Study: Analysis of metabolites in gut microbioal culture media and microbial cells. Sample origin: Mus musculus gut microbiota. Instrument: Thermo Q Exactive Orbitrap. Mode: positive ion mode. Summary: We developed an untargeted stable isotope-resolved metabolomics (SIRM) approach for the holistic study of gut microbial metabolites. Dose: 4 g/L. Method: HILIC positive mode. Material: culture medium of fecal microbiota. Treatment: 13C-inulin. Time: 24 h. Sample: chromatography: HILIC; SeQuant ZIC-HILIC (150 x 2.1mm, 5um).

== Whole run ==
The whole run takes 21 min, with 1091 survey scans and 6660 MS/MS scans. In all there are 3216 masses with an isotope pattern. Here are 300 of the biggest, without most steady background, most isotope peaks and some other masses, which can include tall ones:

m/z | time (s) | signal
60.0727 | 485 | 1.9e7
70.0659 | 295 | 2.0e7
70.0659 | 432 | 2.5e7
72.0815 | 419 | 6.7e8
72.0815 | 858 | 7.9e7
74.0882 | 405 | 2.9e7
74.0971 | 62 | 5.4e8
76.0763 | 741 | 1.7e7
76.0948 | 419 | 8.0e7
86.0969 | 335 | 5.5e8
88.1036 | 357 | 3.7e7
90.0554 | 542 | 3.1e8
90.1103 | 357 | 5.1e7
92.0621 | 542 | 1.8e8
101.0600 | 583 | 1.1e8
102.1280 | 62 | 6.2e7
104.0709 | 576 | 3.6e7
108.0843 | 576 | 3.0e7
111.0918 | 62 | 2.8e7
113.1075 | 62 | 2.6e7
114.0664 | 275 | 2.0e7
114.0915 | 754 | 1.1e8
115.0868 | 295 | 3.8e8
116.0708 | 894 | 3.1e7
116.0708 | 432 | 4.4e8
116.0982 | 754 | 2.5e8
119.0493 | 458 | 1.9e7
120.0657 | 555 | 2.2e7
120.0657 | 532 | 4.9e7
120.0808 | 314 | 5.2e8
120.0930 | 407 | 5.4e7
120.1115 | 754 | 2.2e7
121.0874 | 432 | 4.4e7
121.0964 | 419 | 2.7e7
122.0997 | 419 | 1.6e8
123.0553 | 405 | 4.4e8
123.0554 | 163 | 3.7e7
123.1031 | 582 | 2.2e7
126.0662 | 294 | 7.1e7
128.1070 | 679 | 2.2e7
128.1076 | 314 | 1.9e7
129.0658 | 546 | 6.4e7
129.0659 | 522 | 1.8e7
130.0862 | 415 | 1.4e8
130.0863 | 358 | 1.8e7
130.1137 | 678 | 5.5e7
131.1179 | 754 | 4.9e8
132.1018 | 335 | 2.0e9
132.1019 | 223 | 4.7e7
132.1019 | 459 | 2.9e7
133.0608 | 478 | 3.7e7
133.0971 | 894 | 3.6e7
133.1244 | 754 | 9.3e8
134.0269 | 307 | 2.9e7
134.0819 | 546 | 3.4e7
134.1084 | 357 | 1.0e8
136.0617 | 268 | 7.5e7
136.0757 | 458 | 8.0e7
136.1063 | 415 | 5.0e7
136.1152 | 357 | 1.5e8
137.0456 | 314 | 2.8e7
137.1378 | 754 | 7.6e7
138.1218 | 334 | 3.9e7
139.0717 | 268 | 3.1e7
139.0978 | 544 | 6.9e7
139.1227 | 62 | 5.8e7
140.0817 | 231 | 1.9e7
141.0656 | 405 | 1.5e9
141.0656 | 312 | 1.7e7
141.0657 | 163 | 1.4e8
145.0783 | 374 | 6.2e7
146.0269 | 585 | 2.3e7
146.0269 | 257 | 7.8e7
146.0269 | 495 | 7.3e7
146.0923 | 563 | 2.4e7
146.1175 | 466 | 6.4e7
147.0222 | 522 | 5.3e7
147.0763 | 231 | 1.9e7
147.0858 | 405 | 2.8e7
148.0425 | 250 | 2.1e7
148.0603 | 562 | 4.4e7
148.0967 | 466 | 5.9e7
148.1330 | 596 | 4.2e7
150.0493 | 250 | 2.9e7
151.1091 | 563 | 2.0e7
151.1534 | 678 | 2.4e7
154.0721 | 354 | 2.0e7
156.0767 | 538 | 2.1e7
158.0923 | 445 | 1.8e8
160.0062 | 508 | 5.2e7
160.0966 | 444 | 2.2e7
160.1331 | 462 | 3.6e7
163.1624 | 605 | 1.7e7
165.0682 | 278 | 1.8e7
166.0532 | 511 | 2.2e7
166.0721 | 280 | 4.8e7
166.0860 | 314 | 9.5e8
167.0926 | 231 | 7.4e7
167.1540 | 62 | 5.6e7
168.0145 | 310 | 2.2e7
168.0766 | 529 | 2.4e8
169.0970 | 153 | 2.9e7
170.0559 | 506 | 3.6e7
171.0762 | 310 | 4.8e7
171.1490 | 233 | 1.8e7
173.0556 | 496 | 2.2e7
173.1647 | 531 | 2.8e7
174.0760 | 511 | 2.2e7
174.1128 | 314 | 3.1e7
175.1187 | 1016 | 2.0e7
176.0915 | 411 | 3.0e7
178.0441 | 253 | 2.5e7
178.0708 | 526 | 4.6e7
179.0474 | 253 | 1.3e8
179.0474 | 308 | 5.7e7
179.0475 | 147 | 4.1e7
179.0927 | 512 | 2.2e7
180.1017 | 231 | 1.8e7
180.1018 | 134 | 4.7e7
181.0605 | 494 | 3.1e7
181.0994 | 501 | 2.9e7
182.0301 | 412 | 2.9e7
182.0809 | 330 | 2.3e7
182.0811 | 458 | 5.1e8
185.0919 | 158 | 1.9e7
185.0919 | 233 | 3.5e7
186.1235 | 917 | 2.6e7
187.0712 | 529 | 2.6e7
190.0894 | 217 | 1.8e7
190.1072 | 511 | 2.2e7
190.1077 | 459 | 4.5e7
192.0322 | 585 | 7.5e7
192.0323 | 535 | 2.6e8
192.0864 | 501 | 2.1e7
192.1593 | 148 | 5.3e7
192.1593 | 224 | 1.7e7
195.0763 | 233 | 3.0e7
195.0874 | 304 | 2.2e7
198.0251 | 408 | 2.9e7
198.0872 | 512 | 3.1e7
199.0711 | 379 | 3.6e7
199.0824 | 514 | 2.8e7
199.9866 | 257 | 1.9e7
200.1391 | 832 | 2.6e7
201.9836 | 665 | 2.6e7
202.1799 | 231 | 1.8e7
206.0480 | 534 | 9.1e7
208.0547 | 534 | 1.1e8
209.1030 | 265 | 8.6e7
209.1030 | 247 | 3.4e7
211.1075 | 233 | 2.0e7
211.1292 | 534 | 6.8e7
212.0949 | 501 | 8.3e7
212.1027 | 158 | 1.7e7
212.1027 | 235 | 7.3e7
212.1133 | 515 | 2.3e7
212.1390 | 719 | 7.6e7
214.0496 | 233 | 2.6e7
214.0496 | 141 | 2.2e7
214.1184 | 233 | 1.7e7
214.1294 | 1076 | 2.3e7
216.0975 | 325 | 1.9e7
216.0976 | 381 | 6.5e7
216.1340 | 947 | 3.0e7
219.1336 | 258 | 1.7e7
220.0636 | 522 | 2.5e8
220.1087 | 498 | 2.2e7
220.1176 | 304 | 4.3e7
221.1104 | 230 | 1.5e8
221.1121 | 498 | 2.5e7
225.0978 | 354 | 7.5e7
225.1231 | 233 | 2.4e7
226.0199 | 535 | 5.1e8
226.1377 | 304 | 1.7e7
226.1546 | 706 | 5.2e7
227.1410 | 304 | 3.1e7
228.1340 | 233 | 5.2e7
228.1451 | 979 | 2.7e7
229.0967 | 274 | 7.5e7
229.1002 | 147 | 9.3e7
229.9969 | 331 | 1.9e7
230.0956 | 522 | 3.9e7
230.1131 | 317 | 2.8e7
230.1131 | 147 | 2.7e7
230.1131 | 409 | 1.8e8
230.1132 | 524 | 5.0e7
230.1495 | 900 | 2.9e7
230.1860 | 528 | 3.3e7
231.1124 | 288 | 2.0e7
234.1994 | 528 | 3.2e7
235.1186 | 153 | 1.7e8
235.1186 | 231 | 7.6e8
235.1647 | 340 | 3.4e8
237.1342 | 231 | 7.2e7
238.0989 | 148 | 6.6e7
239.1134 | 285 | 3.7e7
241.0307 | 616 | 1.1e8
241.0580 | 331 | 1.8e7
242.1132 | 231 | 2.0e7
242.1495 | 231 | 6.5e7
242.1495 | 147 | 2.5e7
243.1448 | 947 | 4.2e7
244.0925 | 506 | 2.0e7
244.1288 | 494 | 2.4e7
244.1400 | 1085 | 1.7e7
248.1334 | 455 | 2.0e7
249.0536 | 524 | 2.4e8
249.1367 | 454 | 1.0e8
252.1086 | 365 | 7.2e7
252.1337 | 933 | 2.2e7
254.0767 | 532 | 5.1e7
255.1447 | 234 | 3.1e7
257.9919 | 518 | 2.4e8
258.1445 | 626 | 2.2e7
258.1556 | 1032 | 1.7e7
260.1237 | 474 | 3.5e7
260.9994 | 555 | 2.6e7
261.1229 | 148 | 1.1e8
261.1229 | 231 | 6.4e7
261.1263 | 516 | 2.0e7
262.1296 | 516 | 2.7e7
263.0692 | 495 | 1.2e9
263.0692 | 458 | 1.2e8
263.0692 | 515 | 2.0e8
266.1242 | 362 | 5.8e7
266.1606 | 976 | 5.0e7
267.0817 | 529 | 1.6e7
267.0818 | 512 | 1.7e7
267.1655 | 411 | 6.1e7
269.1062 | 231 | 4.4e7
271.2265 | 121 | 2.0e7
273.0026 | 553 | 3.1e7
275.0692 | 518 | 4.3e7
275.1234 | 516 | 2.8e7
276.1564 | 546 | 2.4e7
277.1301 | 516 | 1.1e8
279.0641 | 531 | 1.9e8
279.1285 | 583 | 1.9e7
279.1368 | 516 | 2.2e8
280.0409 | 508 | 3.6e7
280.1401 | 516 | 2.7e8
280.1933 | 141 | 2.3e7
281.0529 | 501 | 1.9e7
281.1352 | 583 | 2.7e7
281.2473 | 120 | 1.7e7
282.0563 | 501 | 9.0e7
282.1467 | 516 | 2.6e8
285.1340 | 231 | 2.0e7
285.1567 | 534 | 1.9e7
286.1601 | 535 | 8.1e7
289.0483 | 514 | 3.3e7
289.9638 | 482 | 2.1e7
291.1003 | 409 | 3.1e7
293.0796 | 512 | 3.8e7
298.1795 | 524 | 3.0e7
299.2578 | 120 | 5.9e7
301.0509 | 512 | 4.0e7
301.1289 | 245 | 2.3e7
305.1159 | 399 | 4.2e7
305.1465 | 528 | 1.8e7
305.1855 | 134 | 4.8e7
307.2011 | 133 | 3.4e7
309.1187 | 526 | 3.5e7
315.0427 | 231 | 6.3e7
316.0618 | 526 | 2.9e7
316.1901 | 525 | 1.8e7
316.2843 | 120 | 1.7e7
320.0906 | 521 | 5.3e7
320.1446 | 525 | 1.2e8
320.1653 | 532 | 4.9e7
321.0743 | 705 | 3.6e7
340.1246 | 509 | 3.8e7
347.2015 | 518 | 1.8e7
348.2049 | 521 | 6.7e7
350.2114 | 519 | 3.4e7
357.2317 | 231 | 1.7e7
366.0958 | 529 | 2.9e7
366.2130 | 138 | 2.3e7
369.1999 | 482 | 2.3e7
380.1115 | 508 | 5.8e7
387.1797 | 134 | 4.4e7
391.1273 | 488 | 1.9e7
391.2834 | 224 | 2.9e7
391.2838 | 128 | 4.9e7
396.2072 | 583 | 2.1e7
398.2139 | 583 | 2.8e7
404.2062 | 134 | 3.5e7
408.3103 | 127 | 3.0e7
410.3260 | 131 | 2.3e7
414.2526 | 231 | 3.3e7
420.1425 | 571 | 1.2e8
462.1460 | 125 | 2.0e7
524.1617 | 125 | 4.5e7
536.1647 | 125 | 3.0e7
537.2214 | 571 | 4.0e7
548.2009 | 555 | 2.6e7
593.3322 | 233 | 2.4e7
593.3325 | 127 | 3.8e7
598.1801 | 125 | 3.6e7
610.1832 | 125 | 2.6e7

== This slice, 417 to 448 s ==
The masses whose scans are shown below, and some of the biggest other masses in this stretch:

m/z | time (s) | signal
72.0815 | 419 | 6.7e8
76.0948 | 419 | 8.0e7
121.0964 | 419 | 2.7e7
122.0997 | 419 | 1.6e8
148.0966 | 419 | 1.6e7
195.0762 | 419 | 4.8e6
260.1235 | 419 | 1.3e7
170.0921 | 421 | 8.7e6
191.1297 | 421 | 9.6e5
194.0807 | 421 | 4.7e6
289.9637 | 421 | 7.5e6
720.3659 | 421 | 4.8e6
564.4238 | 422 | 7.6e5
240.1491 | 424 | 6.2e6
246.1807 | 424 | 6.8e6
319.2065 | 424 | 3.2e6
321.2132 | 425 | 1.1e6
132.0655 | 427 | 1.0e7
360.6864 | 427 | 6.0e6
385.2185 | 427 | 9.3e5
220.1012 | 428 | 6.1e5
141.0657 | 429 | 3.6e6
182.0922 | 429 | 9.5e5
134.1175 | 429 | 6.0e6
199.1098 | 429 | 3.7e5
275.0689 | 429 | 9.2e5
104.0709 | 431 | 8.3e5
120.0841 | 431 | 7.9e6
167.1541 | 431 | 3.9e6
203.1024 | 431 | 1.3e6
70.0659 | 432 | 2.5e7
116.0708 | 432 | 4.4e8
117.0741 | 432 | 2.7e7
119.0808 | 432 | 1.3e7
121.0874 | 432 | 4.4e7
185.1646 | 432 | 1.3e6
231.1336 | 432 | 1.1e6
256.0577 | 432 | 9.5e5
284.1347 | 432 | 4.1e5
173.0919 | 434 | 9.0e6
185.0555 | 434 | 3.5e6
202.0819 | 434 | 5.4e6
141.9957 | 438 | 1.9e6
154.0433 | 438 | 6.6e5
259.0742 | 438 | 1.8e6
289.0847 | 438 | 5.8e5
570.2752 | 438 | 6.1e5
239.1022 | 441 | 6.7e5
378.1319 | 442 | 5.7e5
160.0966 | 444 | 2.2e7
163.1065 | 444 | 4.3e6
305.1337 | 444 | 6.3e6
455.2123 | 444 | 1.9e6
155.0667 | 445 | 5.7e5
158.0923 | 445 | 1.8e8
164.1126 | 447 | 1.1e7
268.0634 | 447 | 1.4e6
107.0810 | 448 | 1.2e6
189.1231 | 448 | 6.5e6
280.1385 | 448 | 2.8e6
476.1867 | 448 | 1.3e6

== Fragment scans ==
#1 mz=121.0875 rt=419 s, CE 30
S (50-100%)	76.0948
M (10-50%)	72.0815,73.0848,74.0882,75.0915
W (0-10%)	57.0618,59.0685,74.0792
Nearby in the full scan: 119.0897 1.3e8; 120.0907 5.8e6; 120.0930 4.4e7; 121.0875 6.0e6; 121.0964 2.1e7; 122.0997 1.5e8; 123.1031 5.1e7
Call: Ion formula probably C5H14NS+. What was isolated is the M+1 isotope of that ion. The spectrum may be mixed.

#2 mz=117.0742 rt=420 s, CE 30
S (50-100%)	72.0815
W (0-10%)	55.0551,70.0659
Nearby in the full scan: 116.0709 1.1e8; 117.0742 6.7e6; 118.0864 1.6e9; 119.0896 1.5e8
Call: Ion formula probably C5H10NO2+. What was isolated is the M+1 isotope of that ion.

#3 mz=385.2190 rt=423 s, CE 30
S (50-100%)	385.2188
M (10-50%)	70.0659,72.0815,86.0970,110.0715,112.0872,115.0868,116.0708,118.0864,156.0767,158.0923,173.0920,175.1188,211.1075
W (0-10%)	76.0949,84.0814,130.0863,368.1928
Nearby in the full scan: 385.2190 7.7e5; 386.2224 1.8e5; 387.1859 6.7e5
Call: Best formula C16H28N6O5 as [M+H]+; not identified further.
Peaks: 70.0659 C4H8N+; 72.0815 C4H10N+; 84.0814 C5H10N+; 86.0970 C5H12N+; 110.0715 C5H8N3+; 112.0872 C5H10N3+; 115.0868 C5H11N2O+; 116.0708 C5H10NO2+; 118.0864 C5H12NO2+; 130.0863 C6H12NO2+; 156.0767 C6H10N3O2+; 158.0923 C6H12N3O2+; 173.0920 C7H13N2O3+; 175.1188 C6H15N4O2+; 211.1075 C10H15N2O3+; 368.1928 C16H26N5O5+ (NH3 lost); 385.2188 C16H29N6O5+ (precursor)

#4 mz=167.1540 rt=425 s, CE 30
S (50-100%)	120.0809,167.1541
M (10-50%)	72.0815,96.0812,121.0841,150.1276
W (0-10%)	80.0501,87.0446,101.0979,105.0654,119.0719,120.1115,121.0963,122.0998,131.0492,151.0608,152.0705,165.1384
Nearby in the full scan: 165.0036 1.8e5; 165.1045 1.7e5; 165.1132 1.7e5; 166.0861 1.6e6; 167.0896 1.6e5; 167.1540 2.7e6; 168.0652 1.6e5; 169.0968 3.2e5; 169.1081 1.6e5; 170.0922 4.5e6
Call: Ion formula probably C10H19N2+.

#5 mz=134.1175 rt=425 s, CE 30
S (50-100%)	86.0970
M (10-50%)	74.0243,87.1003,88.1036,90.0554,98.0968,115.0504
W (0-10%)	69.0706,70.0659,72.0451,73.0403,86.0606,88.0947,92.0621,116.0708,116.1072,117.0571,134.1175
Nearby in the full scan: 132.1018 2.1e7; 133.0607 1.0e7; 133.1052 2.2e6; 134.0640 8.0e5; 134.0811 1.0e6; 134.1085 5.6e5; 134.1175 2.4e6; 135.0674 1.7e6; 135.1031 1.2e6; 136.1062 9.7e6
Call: C6H16NO2+; most likely C6H15NO2 as [M+H]+. No structure assigned. The spectrum may be mixed.
Peaks: 69.0706 C5H9+; 70.0659 C4H8N+; 86.0970 C5H12N+ (CH4O2 lost); 90.0554 C3H8NO2+ (C3H8 lost); 98.0968 C6H12N+ (2 H2O lost); 134.1175 C6H16NO2+ (precursor)

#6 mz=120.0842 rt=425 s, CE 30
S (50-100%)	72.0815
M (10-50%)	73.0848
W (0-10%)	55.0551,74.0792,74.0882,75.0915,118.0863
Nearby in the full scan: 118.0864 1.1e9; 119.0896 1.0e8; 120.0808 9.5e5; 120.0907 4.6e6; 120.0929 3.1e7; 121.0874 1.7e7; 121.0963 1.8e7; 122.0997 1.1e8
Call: Ion formula probably C4H11N2O2+. What was isolated is the M+1 isotope of that ion. The spectrum may be mixed.

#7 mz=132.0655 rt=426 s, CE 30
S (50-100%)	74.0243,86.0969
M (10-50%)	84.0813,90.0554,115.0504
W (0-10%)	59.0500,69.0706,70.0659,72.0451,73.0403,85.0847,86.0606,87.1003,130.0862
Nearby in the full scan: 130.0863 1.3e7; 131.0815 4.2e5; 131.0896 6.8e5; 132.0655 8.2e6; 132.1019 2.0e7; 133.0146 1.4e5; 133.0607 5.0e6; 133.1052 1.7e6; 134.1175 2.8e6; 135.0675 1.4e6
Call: C5H10NO3+; most likely C5H9NO3 as [M+H]+. No structure assigned. Much of the strong signal is not assigned to this ion. The spectrum may be mixed.

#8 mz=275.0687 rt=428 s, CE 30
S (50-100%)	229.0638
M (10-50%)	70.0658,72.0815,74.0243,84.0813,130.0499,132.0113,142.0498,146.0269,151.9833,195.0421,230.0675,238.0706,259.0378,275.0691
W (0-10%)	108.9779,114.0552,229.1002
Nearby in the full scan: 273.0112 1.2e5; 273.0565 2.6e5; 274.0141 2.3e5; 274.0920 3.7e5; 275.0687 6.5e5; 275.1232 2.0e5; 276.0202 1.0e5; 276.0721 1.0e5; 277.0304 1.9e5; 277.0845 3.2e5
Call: Mass differences fit CH2O2 to 229.0638, C5H7NO3 to 146.0269. Small ions: 142.0498 C6H8NO3+, 130.0499 C5H8NO3+, 114.0552 C5H8NO2+, 84.0813 C5H10N+, 74.0243 C2H4NO2+, 72.0815 C4H10N+, 70.0658 C4H8N+.

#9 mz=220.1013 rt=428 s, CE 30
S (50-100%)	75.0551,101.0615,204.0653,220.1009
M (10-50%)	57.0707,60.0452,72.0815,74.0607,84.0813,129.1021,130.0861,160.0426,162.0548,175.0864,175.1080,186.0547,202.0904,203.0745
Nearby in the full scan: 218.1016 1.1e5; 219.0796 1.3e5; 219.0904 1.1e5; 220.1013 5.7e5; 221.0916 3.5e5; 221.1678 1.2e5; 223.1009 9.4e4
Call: Mass differences fit NH3 to 203.0745, H2O to 202.0904. Small ions: 130.0861 C6H12NO2+, 84.0813 C5H10N+, 74.0607 C3H8NO+, 72.0815 C4H10N+.

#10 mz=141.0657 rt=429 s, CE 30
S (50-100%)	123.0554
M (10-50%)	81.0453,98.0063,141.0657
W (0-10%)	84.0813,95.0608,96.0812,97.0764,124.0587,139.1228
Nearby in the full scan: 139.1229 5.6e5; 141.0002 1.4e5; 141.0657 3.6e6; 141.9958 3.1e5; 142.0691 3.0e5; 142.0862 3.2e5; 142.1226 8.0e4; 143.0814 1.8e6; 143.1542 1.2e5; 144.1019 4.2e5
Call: [M+H]+ of C6H8N2O2; best candidate, uncertain: imidazole propionate, O=C(O)CCc1c[nH]cn1.
Peaks: 81.0453 C4H5N2+ (C2H4O2 lost); 95.0608 C5H7N2+ (CH2O2 lost); 123.0554 C6H7N2O+ (H2O lost); 141.0657 C6H9N2O2+ (precursor)
Candidates for C6H8N2O2 [M+H]+, with the chance of each: imidazole propionate, O=C(O)CCc1c[nH]cn1 0.51; 2-(1,2-dihydropyrazin-2-yl)acetic acid, O=C(O)CC1C=NC=CN1 0.05; other 0.44

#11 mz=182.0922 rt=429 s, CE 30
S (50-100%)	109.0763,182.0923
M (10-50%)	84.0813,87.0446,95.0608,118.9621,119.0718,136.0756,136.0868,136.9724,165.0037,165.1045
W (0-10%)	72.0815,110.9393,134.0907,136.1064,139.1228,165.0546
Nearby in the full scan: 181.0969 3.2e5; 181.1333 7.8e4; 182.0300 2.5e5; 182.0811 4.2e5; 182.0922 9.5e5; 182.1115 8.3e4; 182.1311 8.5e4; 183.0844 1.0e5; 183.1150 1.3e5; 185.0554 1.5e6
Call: C8H12N3O2+; most likely C8H11N3O2 as [M+H]+. No structure assigned.

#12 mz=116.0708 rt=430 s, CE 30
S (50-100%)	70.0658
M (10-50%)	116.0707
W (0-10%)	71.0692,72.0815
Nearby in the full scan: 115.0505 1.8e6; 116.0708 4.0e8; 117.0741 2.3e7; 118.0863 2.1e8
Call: The ion is C5H10NO2+.
Peaks: 70.0658 C4H8N+ (CH2O2 lost); 116.0707 C5H10NO2+ (precursor)
Candidates for C5H9NO2 [M+H]+, with the chance of each: Proline, O=C(O)C1CCCN1 0.18; 2-amino-3-methylbut-3-enoic acid, C=C(C)C(N)C(=O)O 0.03; other 0.79

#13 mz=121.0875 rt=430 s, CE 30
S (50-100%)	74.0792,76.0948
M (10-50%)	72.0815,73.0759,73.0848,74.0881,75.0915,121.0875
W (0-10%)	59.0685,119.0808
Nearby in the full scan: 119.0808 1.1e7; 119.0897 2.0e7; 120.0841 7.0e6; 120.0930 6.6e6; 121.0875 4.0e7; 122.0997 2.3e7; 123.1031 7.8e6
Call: Ion formula probably C5H14NS+. What was isolated is the M+1 isotope of that ion.

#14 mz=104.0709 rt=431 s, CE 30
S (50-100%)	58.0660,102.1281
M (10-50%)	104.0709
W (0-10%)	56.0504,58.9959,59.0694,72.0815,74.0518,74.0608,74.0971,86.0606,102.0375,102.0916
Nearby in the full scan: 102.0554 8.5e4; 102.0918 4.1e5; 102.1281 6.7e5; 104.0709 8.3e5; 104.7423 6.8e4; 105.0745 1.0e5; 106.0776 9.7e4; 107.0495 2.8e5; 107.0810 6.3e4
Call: Ion formula probably C4H10NO2+.
Peaks: 58.0660 C3H8N+ (CH2O2 lost); 104.0709 C4H10NO2+ (precursor)
Candidates for C4H9NO2 [M+H]+, with the chance of each: N-Ethylglycine, CCNCC(=O)O 0.14; other 0.86

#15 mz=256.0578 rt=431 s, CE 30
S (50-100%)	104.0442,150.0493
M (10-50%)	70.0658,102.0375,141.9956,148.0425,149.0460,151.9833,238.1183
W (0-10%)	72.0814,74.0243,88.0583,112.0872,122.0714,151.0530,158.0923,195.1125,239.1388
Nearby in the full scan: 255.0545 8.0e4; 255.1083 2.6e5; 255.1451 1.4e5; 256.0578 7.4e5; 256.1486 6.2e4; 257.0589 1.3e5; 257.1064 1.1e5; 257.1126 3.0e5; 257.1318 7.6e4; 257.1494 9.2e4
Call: Ion formula probably C12H11NNaO4+. This ion alone may not settle the call. Much of the strong signal is not assigned to this ion.

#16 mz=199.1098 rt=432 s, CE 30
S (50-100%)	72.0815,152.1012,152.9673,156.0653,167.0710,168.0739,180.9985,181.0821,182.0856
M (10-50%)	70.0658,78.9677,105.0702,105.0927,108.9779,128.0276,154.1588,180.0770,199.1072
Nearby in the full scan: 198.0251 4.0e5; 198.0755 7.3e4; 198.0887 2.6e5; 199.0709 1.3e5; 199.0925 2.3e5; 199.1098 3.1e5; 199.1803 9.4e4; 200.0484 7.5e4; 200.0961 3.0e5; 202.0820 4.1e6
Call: Small ions: 167.0710 C9H11O3+, 105.0702 C8H9+, 72.0815 C4H10N+, 70.0658 C4H8N+. The spectrum may be mixed.

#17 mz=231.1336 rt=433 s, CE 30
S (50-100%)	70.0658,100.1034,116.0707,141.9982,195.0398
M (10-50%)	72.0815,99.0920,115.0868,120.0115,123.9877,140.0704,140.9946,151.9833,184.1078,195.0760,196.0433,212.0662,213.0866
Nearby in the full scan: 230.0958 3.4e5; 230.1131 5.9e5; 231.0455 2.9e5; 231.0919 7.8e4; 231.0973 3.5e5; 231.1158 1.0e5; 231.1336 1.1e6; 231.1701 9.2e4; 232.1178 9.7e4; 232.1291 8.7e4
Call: Ion formula probably C10H19N2O4+.

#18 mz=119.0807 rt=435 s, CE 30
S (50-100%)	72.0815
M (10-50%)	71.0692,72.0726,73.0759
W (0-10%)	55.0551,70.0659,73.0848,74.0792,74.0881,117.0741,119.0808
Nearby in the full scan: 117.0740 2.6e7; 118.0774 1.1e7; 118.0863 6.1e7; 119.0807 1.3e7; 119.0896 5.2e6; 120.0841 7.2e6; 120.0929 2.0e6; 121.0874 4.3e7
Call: Mass differences fit CH2O2 to 73.0759. Small ions: 73.0759 C3H9N2+, 72.0815 C4H10N+, 70.0659 C4H8N+.

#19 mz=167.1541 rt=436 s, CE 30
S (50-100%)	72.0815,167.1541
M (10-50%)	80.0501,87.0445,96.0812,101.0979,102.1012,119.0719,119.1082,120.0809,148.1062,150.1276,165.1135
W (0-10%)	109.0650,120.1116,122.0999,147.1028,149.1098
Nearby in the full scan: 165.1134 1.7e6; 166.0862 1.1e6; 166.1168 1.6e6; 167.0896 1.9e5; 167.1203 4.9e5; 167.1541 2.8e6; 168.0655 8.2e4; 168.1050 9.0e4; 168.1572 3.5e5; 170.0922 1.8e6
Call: Ion formula probably C10H19N2+.

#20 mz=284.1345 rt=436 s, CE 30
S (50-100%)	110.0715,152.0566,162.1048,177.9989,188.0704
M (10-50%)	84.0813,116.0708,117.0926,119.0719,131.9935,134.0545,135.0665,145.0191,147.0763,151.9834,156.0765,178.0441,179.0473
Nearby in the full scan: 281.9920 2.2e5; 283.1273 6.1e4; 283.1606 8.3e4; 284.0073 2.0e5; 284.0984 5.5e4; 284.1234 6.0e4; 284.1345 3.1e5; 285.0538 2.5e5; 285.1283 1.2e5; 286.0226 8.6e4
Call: Small ions: 156.0765 C6H10N3O2+, 147.0763 C5H11N2O3+, 135.0665 C6H7N4+, 116.0708 C5H10NO2+, 110.0715 C5H8N3+, 84.0813 C5H10N+. The spectrum may be mixed.

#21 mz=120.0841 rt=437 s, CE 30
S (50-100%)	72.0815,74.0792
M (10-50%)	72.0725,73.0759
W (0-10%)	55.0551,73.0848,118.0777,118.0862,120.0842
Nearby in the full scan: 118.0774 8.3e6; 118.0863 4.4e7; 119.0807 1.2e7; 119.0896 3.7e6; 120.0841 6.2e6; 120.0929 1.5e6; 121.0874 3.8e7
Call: Mass differences fit CH2O2 to 74.0792, CH4S to 72.0815. Small ions: 72.0815 C4H10N+.

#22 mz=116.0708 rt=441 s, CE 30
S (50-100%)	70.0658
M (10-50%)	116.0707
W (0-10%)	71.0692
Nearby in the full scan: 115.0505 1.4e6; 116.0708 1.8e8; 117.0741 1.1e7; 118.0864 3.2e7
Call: Likely Proline, O=C(O)C1CCCN1 or a close isomer (C5H9NO2, [M+H]+). Class: Carboxylic acids and derivatives.
Peaks: 70.0658 C4H8N+ (CH2O2 lost); 116.0707 C5H10NO2+ (precursor)
Candidates for C5H9NO2 [M+H]+, with the chance of each: Proline, O=C(O)C1CCCN1 0.46; other 0.54

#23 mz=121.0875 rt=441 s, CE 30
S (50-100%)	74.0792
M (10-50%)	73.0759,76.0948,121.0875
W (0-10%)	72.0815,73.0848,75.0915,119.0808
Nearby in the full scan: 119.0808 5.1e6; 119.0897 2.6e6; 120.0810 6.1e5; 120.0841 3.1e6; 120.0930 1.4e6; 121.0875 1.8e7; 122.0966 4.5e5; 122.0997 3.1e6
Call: Small ions: 72.0815 C4H10N+.

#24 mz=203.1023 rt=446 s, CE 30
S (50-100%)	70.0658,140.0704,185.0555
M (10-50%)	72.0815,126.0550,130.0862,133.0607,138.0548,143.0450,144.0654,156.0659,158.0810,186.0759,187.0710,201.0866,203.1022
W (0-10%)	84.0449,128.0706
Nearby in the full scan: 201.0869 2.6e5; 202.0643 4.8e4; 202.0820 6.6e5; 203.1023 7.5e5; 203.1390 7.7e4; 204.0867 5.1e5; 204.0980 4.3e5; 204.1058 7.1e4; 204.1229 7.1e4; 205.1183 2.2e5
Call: C8H15N2O4+; most likely C8H14N2O4 as [M+H]+. No structure assigned. Class: Carboxylic acids and derivatives.
Peaks: 70.0658 C4H8N+; 72.0815 C4H10N+; 84.0449 C4H6NO+; 126.0550 C6H8NO2+ (C2H7NO2 lost); 128.0706 C6H10NO2+ (C2H5NO2 lost); 130.0862 C6H12NO2+ (C2H3NO2 lost); 133.0607 C4H9N2O3+ (C4H6O lost); 138.0548 C7H8NO2+; 140.0704 C7H10NO2+ (CH5NO2 lost); 143.0450 C5H7N2O3+ (C3H8O lost); 144.0654 C6H10NO3+ (C2H5NO lost); 156.0659 C7H10NO3+ (CH5NO lost); 158.0810 C7H12NO3+ (CH3NO lost); 186.0759 C8H12NO4+ (NH3 lost); 187.0710 C7H11N2O4+ (CH4 lost); 203.1022 C8H15N2O4+ (precursor)

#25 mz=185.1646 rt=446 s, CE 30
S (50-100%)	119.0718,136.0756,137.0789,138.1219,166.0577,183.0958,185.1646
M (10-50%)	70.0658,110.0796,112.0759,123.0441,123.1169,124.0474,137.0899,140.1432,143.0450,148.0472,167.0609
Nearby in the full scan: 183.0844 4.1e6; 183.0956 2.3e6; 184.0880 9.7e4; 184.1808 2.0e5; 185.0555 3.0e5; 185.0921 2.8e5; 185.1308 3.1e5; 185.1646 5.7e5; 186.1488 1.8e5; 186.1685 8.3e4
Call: Ion formula probably C10H21N2O+. This ion alone may not settle the call. Much of the strong signal is not assigned to this ion. The spectrum may be mixed.

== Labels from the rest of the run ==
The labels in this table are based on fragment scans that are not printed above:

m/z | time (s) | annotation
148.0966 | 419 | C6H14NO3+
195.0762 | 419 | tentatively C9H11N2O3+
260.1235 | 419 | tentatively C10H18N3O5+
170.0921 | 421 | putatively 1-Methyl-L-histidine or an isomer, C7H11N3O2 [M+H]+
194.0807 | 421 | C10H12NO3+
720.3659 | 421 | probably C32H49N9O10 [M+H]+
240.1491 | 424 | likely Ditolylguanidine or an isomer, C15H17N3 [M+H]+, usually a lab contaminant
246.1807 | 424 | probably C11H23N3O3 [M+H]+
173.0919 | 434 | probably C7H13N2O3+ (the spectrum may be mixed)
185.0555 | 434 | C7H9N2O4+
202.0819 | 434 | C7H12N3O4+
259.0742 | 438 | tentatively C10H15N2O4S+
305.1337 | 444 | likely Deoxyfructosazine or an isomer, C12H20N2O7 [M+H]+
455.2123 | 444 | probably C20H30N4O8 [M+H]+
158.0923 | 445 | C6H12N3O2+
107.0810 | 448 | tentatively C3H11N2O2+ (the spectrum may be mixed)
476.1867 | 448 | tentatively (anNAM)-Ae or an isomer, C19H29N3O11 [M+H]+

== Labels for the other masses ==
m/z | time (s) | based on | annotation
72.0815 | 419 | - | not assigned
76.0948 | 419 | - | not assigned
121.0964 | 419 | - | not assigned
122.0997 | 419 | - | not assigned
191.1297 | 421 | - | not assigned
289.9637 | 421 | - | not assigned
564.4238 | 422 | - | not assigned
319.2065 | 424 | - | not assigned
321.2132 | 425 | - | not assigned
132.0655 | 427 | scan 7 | probably C5H9NO3 [M+H]+ (the spectrum may be mixed)
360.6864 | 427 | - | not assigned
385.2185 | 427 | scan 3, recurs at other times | probably C16H28N6O5 [M+H]+ (perhaps background, or a peak's tail)
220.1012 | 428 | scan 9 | not assigned
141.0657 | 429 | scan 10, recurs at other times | tentatively imidazole propionate, C6H8N2O2 [M+H]+ (perhaps background, or a peak's tail)
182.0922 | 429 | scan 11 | probably C8H11N3O2 [M+H]+
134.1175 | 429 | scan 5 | probably C6H15NO2 [M+H]+ (the spectrum may be mixed)
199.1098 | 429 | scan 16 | not assigned
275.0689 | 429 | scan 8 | not assigned
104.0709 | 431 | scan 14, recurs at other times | tentatively C4H10NO2+ (perhaps background, or a peak's tail)
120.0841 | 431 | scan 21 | not assigned
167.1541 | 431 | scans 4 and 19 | tentatively C10H19N2+
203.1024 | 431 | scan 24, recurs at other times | probably C8H14N2O4 [M+H]+ (perhaps background, or a peak's tail)
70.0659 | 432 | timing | probably an in-source fragment of the molecule that gives 116.0708 (likely Proline or an isomer)
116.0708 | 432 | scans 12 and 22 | likely Proline or an isomer, C5H9NO2 [M+H]+
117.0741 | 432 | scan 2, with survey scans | probably an isotope peak of 116.0708
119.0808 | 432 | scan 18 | not assigned
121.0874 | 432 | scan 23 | not assigned
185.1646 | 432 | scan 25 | tentatively C10H21N2O+ (the spectrum may be mixed)
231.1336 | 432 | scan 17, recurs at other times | tentatively C10H19N2O4+ (perhaps background, or a peak's tail)
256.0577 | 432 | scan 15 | tentatively C12H11NNaO4+ (the spectrum may be mixed)
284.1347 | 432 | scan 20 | not assigned
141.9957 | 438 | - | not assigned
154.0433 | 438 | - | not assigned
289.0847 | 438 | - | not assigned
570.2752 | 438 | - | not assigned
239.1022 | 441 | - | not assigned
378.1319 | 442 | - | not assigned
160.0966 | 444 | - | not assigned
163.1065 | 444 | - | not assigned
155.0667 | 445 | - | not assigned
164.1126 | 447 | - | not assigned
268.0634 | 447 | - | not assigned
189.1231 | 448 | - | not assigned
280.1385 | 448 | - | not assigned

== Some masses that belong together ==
- At 432 s, 2 masses probably come from one molecule, likely Proline or an isomer (C5H9NO2): 116.0708 [M+H]+ and 70.0659 fragment.